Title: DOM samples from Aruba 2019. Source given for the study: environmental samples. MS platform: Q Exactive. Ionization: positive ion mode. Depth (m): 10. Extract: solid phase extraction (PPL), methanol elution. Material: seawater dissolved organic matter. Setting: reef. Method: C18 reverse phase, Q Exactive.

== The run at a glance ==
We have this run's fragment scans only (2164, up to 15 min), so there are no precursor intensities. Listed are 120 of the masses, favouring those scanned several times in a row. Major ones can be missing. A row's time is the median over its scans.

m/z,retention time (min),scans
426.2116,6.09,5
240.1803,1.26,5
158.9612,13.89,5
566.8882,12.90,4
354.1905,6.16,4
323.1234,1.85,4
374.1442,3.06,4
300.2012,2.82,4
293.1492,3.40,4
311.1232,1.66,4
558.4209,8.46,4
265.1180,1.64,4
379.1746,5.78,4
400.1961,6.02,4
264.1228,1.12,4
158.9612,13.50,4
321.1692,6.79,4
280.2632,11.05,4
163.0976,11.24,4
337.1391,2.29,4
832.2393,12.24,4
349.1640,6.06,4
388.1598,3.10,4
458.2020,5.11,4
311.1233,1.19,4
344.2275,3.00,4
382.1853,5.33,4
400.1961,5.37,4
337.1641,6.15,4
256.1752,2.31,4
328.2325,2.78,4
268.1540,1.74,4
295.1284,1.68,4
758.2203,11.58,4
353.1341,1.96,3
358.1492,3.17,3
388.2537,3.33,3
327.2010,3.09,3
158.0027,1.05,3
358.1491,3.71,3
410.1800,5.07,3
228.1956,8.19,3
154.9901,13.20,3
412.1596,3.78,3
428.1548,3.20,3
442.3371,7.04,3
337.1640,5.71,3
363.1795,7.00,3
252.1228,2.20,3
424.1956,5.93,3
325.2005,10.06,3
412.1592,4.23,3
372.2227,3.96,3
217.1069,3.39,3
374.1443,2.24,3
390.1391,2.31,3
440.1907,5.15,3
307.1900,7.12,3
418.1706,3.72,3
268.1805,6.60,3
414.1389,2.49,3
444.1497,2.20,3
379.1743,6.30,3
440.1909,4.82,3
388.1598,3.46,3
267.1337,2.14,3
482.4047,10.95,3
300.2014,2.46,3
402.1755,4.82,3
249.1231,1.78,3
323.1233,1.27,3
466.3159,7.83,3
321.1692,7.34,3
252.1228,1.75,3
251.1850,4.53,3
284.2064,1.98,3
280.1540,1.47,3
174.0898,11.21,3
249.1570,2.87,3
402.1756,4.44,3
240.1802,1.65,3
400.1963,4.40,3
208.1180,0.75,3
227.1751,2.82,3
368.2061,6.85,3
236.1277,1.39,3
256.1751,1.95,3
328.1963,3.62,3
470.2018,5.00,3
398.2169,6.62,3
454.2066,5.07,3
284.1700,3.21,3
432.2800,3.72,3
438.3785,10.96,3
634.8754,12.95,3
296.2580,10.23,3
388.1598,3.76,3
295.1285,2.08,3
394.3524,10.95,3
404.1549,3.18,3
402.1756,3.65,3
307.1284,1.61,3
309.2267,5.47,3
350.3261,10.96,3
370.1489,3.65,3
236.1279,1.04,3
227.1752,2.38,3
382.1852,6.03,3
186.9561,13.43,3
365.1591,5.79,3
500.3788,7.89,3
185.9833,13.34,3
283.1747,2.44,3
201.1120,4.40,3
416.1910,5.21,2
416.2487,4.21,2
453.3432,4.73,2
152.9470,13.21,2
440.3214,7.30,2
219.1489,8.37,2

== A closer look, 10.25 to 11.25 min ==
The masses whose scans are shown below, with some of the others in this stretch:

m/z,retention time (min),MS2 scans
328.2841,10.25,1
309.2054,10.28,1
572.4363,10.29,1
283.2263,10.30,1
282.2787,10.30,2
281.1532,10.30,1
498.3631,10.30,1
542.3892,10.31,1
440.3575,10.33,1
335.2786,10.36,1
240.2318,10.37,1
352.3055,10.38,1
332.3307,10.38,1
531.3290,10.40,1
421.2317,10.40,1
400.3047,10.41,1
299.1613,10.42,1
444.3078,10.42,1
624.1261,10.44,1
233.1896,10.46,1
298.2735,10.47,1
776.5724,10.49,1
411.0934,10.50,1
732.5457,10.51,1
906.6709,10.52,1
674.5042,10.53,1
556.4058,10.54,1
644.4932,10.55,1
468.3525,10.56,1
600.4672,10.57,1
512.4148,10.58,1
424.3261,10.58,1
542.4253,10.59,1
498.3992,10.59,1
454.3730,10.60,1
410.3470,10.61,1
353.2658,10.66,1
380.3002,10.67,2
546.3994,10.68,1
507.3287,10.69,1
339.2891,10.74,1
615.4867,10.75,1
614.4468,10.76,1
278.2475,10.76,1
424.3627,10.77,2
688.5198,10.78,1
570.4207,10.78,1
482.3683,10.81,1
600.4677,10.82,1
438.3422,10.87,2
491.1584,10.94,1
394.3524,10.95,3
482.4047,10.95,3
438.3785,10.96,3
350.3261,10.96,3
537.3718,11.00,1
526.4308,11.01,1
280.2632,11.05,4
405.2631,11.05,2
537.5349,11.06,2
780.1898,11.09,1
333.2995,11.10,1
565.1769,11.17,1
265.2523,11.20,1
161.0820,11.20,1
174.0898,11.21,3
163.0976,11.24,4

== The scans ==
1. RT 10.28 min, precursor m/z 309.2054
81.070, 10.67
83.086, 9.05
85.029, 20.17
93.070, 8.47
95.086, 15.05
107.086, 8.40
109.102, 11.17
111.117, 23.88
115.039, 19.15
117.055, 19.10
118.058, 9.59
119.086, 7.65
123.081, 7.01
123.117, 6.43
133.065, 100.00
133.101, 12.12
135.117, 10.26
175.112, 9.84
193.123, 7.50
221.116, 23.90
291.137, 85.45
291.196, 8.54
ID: The ion is C18H29O4+. (p = 0.91).
Peaks:
- 291.196 C18H27O3+
- 193.123 C12H17O2+
- 175.112 C12H15O+
- 135.117 C10H15+
- 133.101 C10H13+
- 133.065 C9H9O+
- 123.117 C9H15+
- 123.081 C8H11O+
- 119.086 C9H11+
- 117.055 C5H9O3+
- 115.039 C5H7O3+
- 111.117 C8H15+
- 109.102 C8H13+
- 107.086 C8H11+
- 95.086 C7H11+
- 93.070 C7H9+
- 85.029 C4H5O2+
- 83.086 C6H11+
- 81.070 C6H9+

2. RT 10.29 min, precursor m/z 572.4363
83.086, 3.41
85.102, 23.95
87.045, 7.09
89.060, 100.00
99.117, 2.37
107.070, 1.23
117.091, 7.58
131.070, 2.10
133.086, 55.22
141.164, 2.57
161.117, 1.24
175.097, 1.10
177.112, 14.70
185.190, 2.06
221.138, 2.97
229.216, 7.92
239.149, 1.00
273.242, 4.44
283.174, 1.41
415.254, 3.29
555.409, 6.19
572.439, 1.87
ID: Tentatively CCCCCCCCCCOCCOCCOCCOCCOCCOCCOCCOCCOCCO or a related isomer (C28H58O10, [M+NH4]+). (p = 0.52).
Peaks:
- 572.439 C28H62NO10+ (precursor)
- 273.242 C16H33O3+
- 229.216 C14H29O2+
- 177.112 C8H17O4+
- 133.086 C6H13O3+
- 117.091 C6H13O2+
- 89.060 C4H9O2+
- 87.045 C4H7O2+
- 85.102 C6H13+

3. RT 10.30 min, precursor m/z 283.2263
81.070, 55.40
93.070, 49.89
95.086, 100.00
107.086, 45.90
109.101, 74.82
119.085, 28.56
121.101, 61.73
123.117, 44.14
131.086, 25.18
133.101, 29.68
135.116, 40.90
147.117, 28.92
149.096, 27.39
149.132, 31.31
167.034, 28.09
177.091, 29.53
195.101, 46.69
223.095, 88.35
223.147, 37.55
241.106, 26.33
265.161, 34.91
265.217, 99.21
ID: The ion is C17H31O3+. (p = 0.99).
Peaks:
- 265.217 C17H29O2+
- 149.132 C11H17+
- 149.096 C10H13O+
- 147.117 C11H15+
- 135.116 C10H15+
- 133.101 C10H13+
- 131.086 C10H11+
- 123.117 C9H15+
- 121.101 C9H13+
- 119.085 C9H11+
- 109.101 C8H13+
- 107.086 C8H11+
- 95.086 C7H11+
- 93.070 C7H9+
- 81.070 C6H9+

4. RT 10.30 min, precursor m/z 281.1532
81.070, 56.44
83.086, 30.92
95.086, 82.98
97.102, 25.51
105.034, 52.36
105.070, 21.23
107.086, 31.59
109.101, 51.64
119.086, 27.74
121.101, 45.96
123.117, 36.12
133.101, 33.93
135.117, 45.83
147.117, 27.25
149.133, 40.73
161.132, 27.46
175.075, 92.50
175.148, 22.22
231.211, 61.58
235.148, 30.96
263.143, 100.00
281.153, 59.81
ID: The ion is C19H21O2+. (p = 0.99).
Peaks:
- 281.153 C19H21O2+ (precursor)
- 263.143 C19H19O+
- 235.148 C18H19+
- 175.075 C11H11O2+
- 161.132 C12H17+
- 149.133 C11H17+
- 147.117 C11H15+
- 135.117 C10H15+
- 133.101 C10H13+
- 123.117 C9H15+
- 121.101 C9H13+
- 119.086 C9H11+
- 109.101 C8H13+
- 107.086 C8H11+
- 105.070 C8H9+
- 105.034 C7H5O+
- 97.102 C7H13+
- 95.086 C7H11+
- 83.086 C6H11+
- 81.070 C6H9+

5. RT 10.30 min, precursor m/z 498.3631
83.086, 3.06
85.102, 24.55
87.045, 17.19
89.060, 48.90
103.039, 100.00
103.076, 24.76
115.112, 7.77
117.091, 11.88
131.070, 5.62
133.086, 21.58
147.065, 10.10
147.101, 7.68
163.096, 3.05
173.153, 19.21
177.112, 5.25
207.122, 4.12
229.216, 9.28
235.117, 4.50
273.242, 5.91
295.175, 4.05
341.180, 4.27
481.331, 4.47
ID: Tentatively CCCCCCCCCCOCCOCCOCCOCCOCCOCCOCC(=O)O or a related isomer (C24H48O9, [M+NH4]+). (p = 0.69).
Peaks:
- 341.180 C14H29O9+
- 295.175 C13H27O7+
- 273.242 C16H33O3+
- 235.117 C10H19O6+
- 229.216 C14H29O2+
- 207.122 C9H19O5+
- 177.112 C8H17O4+
- 173.153 C10H21O2+
- 147.101 C7H15O3+
- 147.065 C6H11O4+
- 133.086 C6H13O3+
- 131.070 C6H11O3+
- 117.091 C6H13O2+
- 115.112 C7H15O+
- 103.076 C5H11O2+
- 103.039 C4H7O3+
- 89.060 C4H9O2+
- 87.045 C4H7O2+
- 85.102 C6H13+

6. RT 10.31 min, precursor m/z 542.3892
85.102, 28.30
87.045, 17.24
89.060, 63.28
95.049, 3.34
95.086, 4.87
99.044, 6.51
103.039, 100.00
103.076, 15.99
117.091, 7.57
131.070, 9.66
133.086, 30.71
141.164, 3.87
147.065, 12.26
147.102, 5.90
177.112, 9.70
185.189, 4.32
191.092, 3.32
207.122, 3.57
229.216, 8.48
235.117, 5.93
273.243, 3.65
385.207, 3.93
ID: Tentatively CCCCCCCCCCOCCOCCOCCOCCOCCOCCOCCOCC(=O)O or a related isomer (C26H52O10, [M+NH4]+). (p = 0.59).
Peaks:
- 235.117 C10H19O6+
- 229.216 C14H29O2+
- 177.112 C8H17O4+
- 147.102 C7H15O3+
- 147.065 C6H11O4+
- 133.086 C6H13O3+
- 131.070 C6H11O3+
- 117.091 C6H13O2+
- 103.076 C5H11O2+
- 103.039 C4H7O3+
- 99.044 C5H7O2+
- 95.086 C7H11+
- 89.060 C4H9O2+
- 87.045 C4H7O2+
- 85.102 C6H13+

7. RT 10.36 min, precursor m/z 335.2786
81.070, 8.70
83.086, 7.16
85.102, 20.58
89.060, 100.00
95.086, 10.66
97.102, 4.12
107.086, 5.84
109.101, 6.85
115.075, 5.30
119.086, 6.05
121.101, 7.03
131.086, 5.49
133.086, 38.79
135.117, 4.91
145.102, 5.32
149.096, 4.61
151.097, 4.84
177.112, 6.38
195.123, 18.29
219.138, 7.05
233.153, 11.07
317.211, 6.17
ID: Ion C18H39O5+, likely [M+H]+ of C18H38O5; structure open. (p = 0.95).
Peaks:
- 195.123 C8H19O5+
- 151.097 C6H15O4+
- 149.096 C10H13O+
- 145.102 C11H13+
- 135.117 C10H15+
- 131.086 C10H11+
- 121.101 C9H13+
- 119.086 C9H11+
- 115.075 C6H11O2+
- 109.101 C8H13+
- 107.086 C8H11+
- 97.102 C7H13+
- 95.086 C7H11+
- 85.102 C6H13+
- 83.086 C6H11+
- 81.070 C6H9+

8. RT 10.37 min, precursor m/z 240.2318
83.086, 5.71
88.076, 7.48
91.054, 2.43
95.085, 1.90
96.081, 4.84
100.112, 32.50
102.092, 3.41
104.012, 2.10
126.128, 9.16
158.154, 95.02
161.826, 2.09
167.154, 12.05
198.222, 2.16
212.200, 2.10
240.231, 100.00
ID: The ion is C15H30NO+. (p = 1.00).
Peaks:
- 240.231 C15H30NO+ (precursor)
- 158.154 C9H20NO+
- 126.128 C8H16N+
- 100.112 C6H14N+
- 96.081 C6H10N+
- 88.076 C4H10NO+
- 83.086 C6H11+

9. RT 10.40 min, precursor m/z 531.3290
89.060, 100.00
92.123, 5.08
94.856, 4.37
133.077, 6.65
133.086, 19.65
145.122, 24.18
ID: [M+H]+ of C24H51O10P, probably tris[2-(2-butoxyethoxy)ethyl] phosphate, CCCCOCCOCCOP(=O)(OCCOCCOCCCC)OCCOCCOCCCC. (p = 0.70).
Structure candidates for C24H51O10P [M+H]+, most likely first:
- 0.70 tris[2-(2-butoxyethoxy)ethyl] phosphate, CCCCOCCOCCOP(=O)(OCCOCCOCCCC)OCCOCCOCCCC
- 0.30 something else
Peaks:
- 145.122 C8H17O2+
- 133.086 C6H13O3+
- 89.060 C4H9O2+

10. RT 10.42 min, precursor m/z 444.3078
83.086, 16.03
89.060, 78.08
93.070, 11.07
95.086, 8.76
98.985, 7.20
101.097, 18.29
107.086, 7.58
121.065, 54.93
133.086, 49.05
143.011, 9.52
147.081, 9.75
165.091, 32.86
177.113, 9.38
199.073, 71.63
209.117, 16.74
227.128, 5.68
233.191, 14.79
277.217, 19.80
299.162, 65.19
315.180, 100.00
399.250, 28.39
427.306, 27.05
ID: Small ions: 133.086 C6H13O3+, 121.065 C8H9O+, 107.086 C8H11+, 101.097 C6H13O+, 95.086 C7H11+, 93.070 C7H9+, 89.060 C4H9O2+, 83.086 C6H11+. Possible markers: 133.086 (polyethylene glycol unit), 89.060 (polyethylene glycol unit).

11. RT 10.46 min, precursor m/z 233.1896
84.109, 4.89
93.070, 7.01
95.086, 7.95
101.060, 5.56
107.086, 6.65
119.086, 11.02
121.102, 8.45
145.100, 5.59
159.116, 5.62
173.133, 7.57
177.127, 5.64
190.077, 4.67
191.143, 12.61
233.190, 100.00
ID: The ion is C16H25O+. (p = 0.99).
Peaks:
- 233.190 C16H25O+ (precursor)
- 191.143 C13H19O+
- 177.127 C12H17O+
- 173.133 C13H17+
- 159.116 C12H15+
- 121.102 C9H13+
- 119.086 C9H11+
- 107.086 C8H11+
- 95.086 C7H11+
- 93.070 C7H9+

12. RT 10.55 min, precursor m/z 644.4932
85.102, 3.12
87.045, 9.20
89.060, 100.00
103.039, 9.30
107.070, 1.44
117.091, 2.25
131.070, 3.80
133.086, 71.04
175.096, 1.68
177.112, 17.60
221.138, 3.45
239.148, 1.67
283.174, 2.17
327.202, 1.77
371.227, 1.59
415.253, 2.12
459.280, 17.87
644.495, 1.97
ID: Ion C32H70NO11+, likely [M+NH4]+ of C32H66O11; structure open. (p = 0.90). Class: Organooxygen compounds.
Structure candidates for C32H66O11 [M+NH4]+, most likely first:
- 0.37 CCCCCCCCCCCCOCCOCCOCCOCCOCCOCCOCCOCCOCCOCCO
- 0.06 CC(C)CC(C)CC(CC(C)C)OCCOCCOCCOCCOCCOCCOCCOCCOCCOCCO
- 0.04 CCCCCCCCCCC(C)OCCOCCOCCOCCOCCOCCOCCOCCOCCOCCO (in silico)
- 0.53 something else
Peaks:
- 644.495 C32H70NO11+ (precursor)
- 459.280 C20H43O11+
- 177.112 C8H17O4+
- 133.086 C6H13O3+
- 103.039 C4H7O3+
- 89.060 C4H9O2+
- 87.045 C4H7O2+

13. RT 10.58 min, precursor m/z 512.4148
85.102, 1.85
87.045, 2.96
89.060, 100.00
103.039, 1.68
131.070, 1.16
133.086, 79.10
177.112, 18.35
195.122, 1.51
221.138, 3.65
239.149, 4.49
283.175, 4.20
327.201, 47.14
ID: Ion C26H58NO8+, likely [M+NH4]+ of C26H54O8; structure open. (p = 0.96).
Peaks:
- 327.201 C14H31O8+
- 283.175 C12H27O7+
- 239.149 C10H23O6+
- 177.112 C8H17O4+
- 133.086 C6H13O3+
- 89.060 C4H9O2+

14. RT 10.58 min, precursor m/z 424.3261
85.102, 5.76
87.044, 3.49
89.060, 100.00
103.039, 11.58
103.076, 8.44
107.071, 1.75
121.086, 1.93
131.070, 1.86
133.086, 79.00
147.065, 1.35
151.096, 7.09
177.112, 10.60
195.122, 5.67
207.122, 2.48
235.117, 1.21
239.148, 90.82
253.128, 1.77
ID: Ion C21H46NO7+, likely [M+NH4]+ of C21H42O7; structure open. (p = 0.98).
Peaks:
- 239.148 C10H23O6+
- 195.122 C8H19O5+
- 177.112 C8H17O4+
- 151.096 C6H15O4+
- 133.086 C6H13O3+
- 103.076 C5H11O2+
- 103.039 C4H7O3+
- 89.060 C4H9O2+
- 85.102 C6H13+

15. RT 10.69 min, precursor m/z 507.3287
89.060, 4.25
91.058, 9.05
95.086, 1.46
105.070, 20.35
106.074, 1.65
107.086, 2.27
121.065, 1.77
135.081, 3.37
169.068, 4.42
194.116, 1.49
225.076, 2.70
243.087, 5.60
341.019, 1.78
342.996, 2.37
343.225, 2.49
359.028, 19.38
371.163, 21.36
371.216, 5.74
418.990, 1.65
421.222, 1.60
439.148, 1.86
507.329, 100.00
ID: The ion is C27H48NaO7+. This ion alone may not settle the call.

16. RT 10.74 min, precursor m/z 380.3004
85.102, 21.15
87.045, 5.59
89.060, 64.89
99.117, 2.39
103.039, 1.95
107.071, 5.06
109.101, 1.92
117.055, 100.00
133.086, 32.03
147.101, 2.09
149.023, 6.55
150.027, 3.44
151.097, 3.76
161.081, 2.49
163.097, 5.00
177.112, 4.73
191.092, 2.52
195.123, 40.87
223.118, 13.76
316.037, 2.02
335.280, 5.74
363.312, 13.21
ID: Ion C19H42NO6+, likely [M+NH4]+ of C19H38O6; structure open. (p = 0.98).
Structure candidates for C19H38O6 [M+NH4]+, most likely first:
- 0.46 methyl 2-[2-[2-(2-decoxyethoxy)ethoxy]ethoxy]acetate, CCCCCCCCCCOCCOCCOCCOCC(=O)OC
- 0.54 something else
Peaks:
- 335.280 C18H39O5+
- 223.118 C9H19O6+
- 195.123 C8H19O5+
- 177.112 C8H17O4+
- 163.097 C7H15O4+
- 133.086 C6H13O3+
- 117.055 C5H9O3+
- 107.071 C4H11O3+
- 89.060 C4H9O2+
- 87.045 C4H7O2+
- 85.102 C6H13+

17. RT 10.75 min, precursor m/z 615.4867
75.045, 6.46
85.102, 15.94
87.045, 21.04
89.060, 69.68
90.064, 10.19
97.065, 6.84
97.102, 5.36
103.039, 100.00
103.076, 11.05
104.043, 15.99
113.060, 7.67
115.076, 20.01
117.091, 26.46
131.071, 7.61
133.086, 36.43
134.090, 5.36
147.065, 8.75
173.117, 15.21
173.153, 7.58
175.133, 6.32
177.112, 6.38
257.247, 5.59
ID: Ion C31H68NO10+, likely [M+NH4]+ of C31H64O10; structure open. (p = 0.86) Class: Organooxygen compounds. The selected precursor is its M+1 isotope peak.

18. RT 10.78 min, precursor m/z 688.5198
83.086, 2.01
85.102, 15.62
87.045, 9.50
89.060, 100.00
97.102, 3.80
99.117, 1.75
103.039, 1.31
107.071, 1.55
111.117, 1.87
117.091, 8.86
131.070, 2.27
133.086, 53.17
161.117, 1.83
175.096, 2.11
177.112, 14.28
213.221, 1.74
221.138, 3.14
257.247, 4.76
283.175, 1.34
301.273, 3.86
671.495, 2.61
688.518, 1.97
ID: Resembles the [M+NH4]+ spectrum of Polidocanol (CCCCCCCCCCCCOCCOCCOCCOCCOCCOCCOCCOCCOCCO, m/z 600.4681); the precursor differs by +C4H8O2. So [M+NH4]+ of C34H70O12. The formula is firmer than the structure.
Peaks:
- 688.518 C34H74NO12+ (precursor)
- 671.495 C34H71O12+
- 301.273 C18H37O3+
- 283.175 C12H27O7+
- 257.247 C16H33O2+
- 221.138 C10H21O5+
- 213.221 C14H29O+
- 177.112 C8H17O4+
- 175.096 C8H15O4+
- 161.117 C8H17O3+
- 133.086 C6H13O3+
- 131.070 C6H11O3+
- 117.091 C6H13O2+
- 111.117 C8H15+
- 107.071 C4H11O3+
- 99.117 C7H15+
- 97.102 C7H13+
- 89.060 C4H9O2+
- 87.045 C4H7O2+
- 85.102 C6H13+
- 83.086 C6H11+

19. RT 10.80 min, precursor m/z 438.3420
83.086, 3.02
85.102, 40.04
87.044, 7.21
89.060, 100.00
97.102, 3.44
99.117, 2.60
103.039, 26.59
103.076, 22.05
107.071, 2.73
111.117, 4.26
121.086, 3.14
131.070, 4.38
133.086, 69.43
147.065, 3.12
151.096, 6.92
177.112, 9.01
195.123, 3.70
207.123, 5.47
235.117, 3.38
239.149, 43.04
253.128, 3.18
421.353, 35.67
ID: Ion C22H48NO7+, likely [M+NH4]+ of C22H44O7; structure open. (p = 0.93).
Peaks:
- 239.149 C10H23O6+
- 207.123 C9H19O5+
- 177.112 C8H17O4+
- 151.096 C6H15O4+
- 133.086 C6H13O3+
- 131.070 C6H11O3+
- 111.117 C8H15+
- 103.076 C5H11O2+
- 103.039 C4H7O3+
- 89.060 C4H9O2+
- 87.044 C4H7O2+
- 85.102 C6H13+

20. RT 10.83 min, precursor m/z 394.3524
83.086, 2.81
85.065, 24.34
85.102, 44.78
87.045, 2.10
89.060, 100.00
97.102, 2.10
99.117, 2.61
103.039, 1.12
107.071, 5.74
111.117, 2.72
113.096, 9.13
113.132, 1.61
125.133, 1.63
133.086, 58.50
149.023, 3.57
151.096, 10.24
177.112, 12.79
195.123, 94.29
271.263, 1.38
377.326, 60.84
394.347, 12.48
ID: Ion C21H48NO5+, likely [M+NH4]+ of C21H44O5; structure open. (p = 0.98).
Structure candidates for C21H44O5 [M+NH4]+, most likely first:
- 0.39 2-[2-[2-(2-tridecoxyethoxy)ethoxy]ethoxy]ethanol, CCCCCCCCCCCCCOCCOCCOCCOCCO
- 0.11 2-[2-[2-[2-(11-methyldodecoxy)ethoxy]ethoxy]ethoxy]ethanol, CC(C)CCCCCCCCCCOCCOCCOCCOCCO
- 0.03 CCCCCCCCCC(C)CCOCCOCCOCCOCCO (in silico)
- 0.47 something else
Peaks:
- 377.326 C21H45O5+
- 195.123 C8H19O5+
- 151.096 C6H15O4+
- 113.096 C7H13O+
- 107.071 C4H11O3+
- 85.102 C6H13+
- 85.065 C5H9O+

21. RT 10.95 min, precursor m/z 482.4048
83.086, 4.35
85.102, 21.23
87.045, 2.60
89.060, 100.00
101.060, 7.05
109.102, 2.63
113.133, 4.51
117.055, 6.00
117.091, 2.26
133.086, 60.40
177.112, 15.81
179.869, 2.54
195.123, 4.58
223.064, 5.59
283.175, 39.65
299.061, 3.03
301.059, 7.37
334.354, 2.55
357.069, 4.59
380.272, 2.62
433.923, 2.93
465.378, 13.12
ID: Ion C25H56NO7+, likely [M+NH4]+ of C25H52O7; structure open. (p = 0.96).
Peaks:
- 465.378 C25H53O7+
- 283.175 C12H27O7+
- 195.123 C8H19O5+
- 117.055 C5H9O3+
- 113.133 C8H17+
- 101.060 C5H9O2+
- 85.102 C6H13+
- 83.086 C6H11+

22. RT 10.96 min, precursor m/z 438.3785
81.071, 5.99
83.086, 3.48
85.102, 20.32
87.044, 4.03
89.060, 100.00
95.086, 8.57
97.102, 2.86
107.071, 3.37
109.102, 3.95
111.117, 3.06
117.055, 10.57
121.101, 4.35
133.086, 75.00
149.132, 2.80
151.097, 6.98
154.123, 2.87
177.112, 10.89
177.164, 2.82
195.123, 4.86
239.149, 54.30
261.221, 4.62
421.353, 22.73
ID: Ion C23H52NO6+, likely [M+NH4]+ of C23H48O6; structure open. (p = 0.96).
Peaks:
- 421.353 C23H49O6+
- 239.149 C10H23O6+
- 195.123 C8H19O5+
- 151.097 C6H15O4+
- 121.101 C9H13+
- 117.055 C5H9O3+
- 95.086 C7H11+
- 87.044 C4H7O2+
- 85.102 C6H13+
- 81.071 C6H9+

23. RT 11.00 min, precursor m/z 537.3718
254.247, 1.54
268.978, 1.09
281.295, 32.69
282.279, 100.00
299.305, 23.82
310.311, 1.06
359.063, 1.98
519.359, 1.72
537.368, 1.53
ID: Candidate ion formulas, none certain: C30H53N2O4S+, score 0.34.

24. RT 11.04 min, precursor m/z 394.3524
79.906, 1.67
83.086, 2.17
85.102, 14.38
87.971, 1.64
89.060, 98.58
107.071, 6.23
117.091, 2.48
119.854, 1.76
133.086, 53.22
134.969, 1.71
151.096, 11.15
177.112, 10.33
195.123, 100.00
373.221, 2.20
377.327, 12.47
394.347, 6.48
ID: Ion C21H48NO5+, likely [M+NH4]+ of C21H44O5; structure open. (p = 0.97). Class: Organooxygen compounds.
Structure candidates for C21H44O5 [M+NH4]+, most likely first:
- 0.13 2-[2-[2-(2-tridecoxyethoxy)ethoxy]ethoxy]ethanol, CCCCCCCCCCCCCOCCOCCOCCOCCO
- 0.06 2-[2-[2-(2-tridecan-7-yloxyethoxy)ethoxy]ethoxy]ethanol, CCCCCCC(CCCCCC)OCCOCCOCCOCCO
- 0.04 CCCCCCCCCCCC(C)OCCOCCOCCOCCO (in silico)
- 0.77 something else
Peaks:
- 377.327 C21H45O5+
- 195.123 C8H19O5+
- 151.096 C6H15O4+
- 107.071 C4H11O3+
- 85.102 C6H13+

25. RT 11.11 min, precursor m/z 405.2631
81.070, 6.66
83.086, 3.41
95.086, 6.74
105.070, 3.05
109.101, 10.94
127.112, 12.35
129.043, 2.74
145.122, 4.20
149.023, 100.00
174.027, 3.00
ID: Ion C24H37O5+, likely [M+H]+ of C24H36O5; structure open. (p = 0.96).
Structure candidates for C24H36O5 [M+H]+, most likely first:
- 0.07 2-O-octanoyl 1-O-octyl benzene-1,2-dicarboxylate, CCCCCCCCOC(=O)c1ccccc1C(=O)OC(=O)CCCCCCC
- 0.05 CCCCC(CC)COC(=O)c1ccccc1C(=O)OCC(CC)CCC(C)=O (in silico)
- 0.03 CCCCCCCCOC(=O)c1ccccc1C(=O)OCCCCCCCC=O (in silico)
- 0.85 something else
Peaks:
- 149.023 C8H5O3+
- 145.122 C8H17O2+
- 127.112 C8H15O+
- 109.101 C8H13+
- 95.086 C7H11+
- 81.070 C6H9+

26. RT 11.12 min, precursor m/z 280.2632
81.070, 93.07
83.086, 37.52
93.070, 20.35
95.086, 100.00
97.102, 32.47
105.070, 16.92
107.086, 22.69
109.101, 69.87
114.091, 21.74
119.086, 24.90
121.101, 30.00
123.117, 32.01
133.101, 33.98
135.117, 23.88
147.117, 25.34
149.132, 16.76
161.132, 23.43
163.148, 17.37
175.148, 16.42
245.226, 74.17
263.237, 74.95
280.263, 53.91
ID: The ion is C18H34NO+. (p = 0.99).
Peaks:
- 280.263 C18H34NO+ (precursor)
- 263.237 C18H31O+
- 245.226 C18H29+
- 163.148 C12H19+
- 149.132 C11H17+
- 147.117 C11H15+
- 135.117 C10H15+
- 133.101 C10H13+
- 123.117 C9H15+
- 121.101 C9H13+
- 119.086 C9H11+
- 114.091 C6H12NO+
- 109.101 C8H13+
- 107.086 C8H11+
- 105.070 C8H9+
- 97.102 C7H13+
- 95.086 C7H11+
- 93.070 C7H9+
- 83.086 C6H11+
- 81.070 C6H9+

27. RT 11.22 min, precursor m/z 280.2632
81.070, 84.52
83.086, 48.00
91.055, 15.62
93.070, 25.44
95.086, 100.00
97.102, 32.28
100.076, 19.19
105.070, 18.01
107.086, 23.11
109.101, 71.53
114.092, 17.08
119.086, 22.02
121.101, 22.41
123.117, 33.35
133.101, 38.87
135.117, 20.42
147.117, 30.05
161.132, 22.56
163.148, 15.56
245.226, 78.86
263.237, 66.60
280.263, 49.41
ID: The ion is C18H34NO+. (p = 0.99). Class: Fatty Acyls.
Peaks:
- 280.263 C18H34NO+ (precursor)
- 263.237 C18H31O+
- 245.226 C18H29+
- 163.148 C12H19+
- 147.117 C11H15+
- 135.117 C10H15+
- 133.101 C10H13+
- 123.117 C9H15+
- 121.101 C9H13+
- 119.086 C9H11+
- 114.092 C6H12NO+
- 109.101 C8H13+
- 107.086 C8H11+
- 105.070 C8H9+
- 100.076 C5H10NO+
- 97.102 C7H13+
- 95.086 C7H11+
- 93.070 C7H9+
- 91.055 C7H7+
- 83.086 C6H11+
- 81.070 C6H9+

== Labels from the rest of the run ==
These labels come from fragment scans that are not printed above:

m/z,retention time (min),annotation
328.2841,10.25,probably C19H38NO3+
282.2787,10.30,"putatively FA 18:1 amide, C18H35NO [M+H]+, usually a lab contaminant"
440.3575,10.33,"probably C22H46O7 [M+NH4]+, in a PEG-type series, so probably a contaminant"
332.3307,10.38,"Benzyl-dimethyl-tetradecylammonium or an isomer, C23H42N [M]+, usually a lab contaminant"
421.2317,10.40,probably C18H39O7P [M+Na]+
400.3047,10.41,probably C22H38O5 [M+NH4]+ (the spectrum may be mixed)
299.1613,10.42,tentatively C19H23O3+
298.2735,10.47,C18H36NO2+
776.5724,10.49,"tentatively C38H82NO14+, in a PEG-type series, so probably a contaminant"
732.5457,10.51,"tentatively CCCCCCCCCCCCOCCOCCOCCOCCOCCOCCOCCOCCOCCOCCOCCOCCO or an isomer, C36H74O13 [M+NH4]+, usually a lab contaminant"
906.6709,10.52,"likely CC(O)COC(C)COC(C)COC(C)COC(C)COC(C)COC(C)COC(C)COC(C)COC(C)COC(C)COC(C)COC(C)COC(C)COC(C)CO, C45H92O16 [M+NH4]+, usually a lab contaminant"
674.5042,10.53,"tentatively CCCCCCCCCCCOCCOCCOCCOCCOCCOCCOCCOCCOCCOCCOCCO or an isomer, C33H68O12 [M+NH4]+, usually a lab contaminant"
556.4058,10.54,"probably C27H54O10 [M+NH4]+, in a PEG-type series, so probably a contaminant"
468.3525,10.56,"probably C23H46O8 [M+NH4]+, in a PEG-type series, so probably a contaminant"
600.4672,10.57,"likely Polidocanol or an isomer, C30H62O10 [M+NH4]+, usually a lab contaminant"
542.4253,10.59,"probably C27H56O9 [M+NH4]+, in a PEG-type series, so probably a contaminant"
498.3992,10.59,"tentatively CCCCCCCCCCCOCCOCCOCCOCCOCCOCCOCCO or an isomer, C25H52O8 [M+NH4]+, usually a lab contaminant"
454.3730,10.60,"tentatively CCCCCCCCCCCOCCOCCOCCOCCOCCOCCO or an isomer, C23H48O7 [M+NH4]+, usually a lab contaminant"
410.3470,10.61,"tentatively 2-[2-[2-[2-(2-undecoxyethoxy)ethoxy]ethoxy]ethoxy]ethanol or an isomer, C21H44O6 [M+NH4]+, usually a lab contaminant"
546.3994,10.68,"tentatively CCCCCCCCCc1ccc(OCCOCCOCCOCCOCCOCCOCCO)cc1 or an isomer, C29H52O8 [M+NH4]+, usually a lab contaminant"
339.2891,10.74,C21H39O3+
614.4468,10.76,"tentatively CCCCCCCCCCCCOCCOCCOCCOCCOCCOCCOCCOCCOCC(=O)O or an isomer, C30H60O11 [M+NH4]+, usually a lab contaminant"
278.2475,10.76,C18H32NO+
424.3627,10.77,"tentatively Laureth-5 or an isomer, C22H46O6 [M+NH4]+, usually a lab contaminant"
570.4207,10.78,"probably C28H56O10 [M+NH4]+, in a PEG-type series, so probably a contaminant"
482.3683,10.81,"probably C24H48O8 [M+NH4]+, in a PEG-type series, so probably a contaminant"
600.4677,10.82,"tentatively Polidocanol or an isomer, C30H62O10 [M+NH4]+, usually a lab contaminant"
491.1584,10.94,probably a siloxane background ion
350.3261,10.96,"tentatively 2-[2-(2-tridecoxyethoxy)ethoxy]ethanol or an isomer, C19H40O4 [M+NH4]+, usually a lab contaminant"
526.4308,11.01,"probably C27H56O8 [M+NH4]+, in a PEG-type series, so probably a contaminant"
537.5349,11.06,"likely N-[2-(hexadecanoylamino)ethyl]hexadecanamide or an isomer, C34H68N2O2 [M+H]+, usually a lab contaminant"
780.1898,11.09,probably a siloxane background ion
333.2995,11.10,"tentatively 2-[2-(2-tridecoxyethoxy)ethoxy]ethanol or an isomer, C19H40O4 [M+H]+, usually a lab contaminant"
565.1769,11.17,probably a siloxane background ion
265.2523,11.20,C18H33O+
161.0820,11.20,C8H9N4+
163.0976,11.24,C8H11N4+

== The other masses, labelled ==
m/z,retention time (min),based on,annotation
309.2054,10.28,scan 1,C18H29O4+
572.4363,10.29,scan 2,"tentatively CCCCCCCCCCOCCOCCOCCOCCOCCOCCOCCOCCOCCO or an isomer, C28H58O10 [M+NH4]+, usually a lab contaminant"
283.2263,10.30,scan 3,C17H31O3+
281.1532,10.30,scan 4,C19H21O2+
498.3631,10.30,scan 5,"tentatively CCCCCCCCCCOCCOCCOCCOCCOCCOCCOCC(=O)O or an isomer, C24H48O9 [M+NH4]+, usually a lab contaminant"
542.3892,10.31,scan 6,"tentatively CCCCCCCCCCOCCOCCOCCOCCOCCOCCOCCOCC(=O)O or an isomer, C26H52O10 [M+NH4]+, usually a lab contaminant"
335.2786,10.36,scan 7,probably C18H38O5 [M+H]+
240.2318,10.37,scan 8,C15H30NO+
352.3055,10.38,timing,probably [M+NH4]+ of the molecule that gives 335.2786 (C18H38O5)
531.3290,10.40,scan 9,"likely tris[2-(2-butoxyethoxy)ethyl] phosphate, C24H51O10P [M+H]+, usually a lab contaminant"
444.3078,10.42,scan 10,no label
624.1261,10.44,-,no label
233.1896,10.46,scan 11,C16H25O+
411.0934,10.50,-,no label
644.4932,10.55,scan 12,"probably C32H66O11 [M+NH4]+, in a PEG-type series, so probably a contaminant"
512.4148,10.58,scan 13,"probably C26H54O8 [M+NH4]+, in a PEG-type series, so probably a contaminant"
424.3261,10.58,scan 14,"probably C21H42O7 [M+NH4]+, in a PEG-type series, so probably a contaminant"
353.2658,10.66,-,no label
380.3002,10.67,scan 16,"probably C19H38O6 [M+NH4]+, in a PEG-type series, so probably a contaminant"
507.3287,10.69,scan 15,probably C27H48NaO7+
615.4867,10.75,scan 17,perhaps an isotope peak of C31H68NO10+
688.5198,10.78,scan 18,"probably C34H70O12 [M+NH4]+, in a PEG-type series, so probably a contaminant"
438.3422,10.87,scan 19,"probably C22H44O7 [M+NH4]+, in a PEG-type series, so probably a contaminant"
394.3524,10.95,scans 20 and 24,"probably C21H44O5 [M+NH4]+, in a PEG-type series, so probably a contaminant"
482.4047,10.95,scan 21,"probably C25H52O7 [M+NH4]+, in a PEG-type series, so probably a contaminant"
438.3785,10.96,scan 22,"probably C23H48O6 [M+NH4]+, in a PEG-type series, so probably a contaminant"
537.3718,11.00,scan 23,no label
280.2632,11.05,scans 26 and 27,C18H34NO+
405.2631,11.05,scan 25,probably C24H36O5 [M+H]+
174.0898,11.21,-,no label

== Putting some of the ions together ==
- At 10.36 min, 2 masses probably come from one molecule, C18H38O5: 335.2786 [M+H]+ and 352.3055 [M+NH4]+.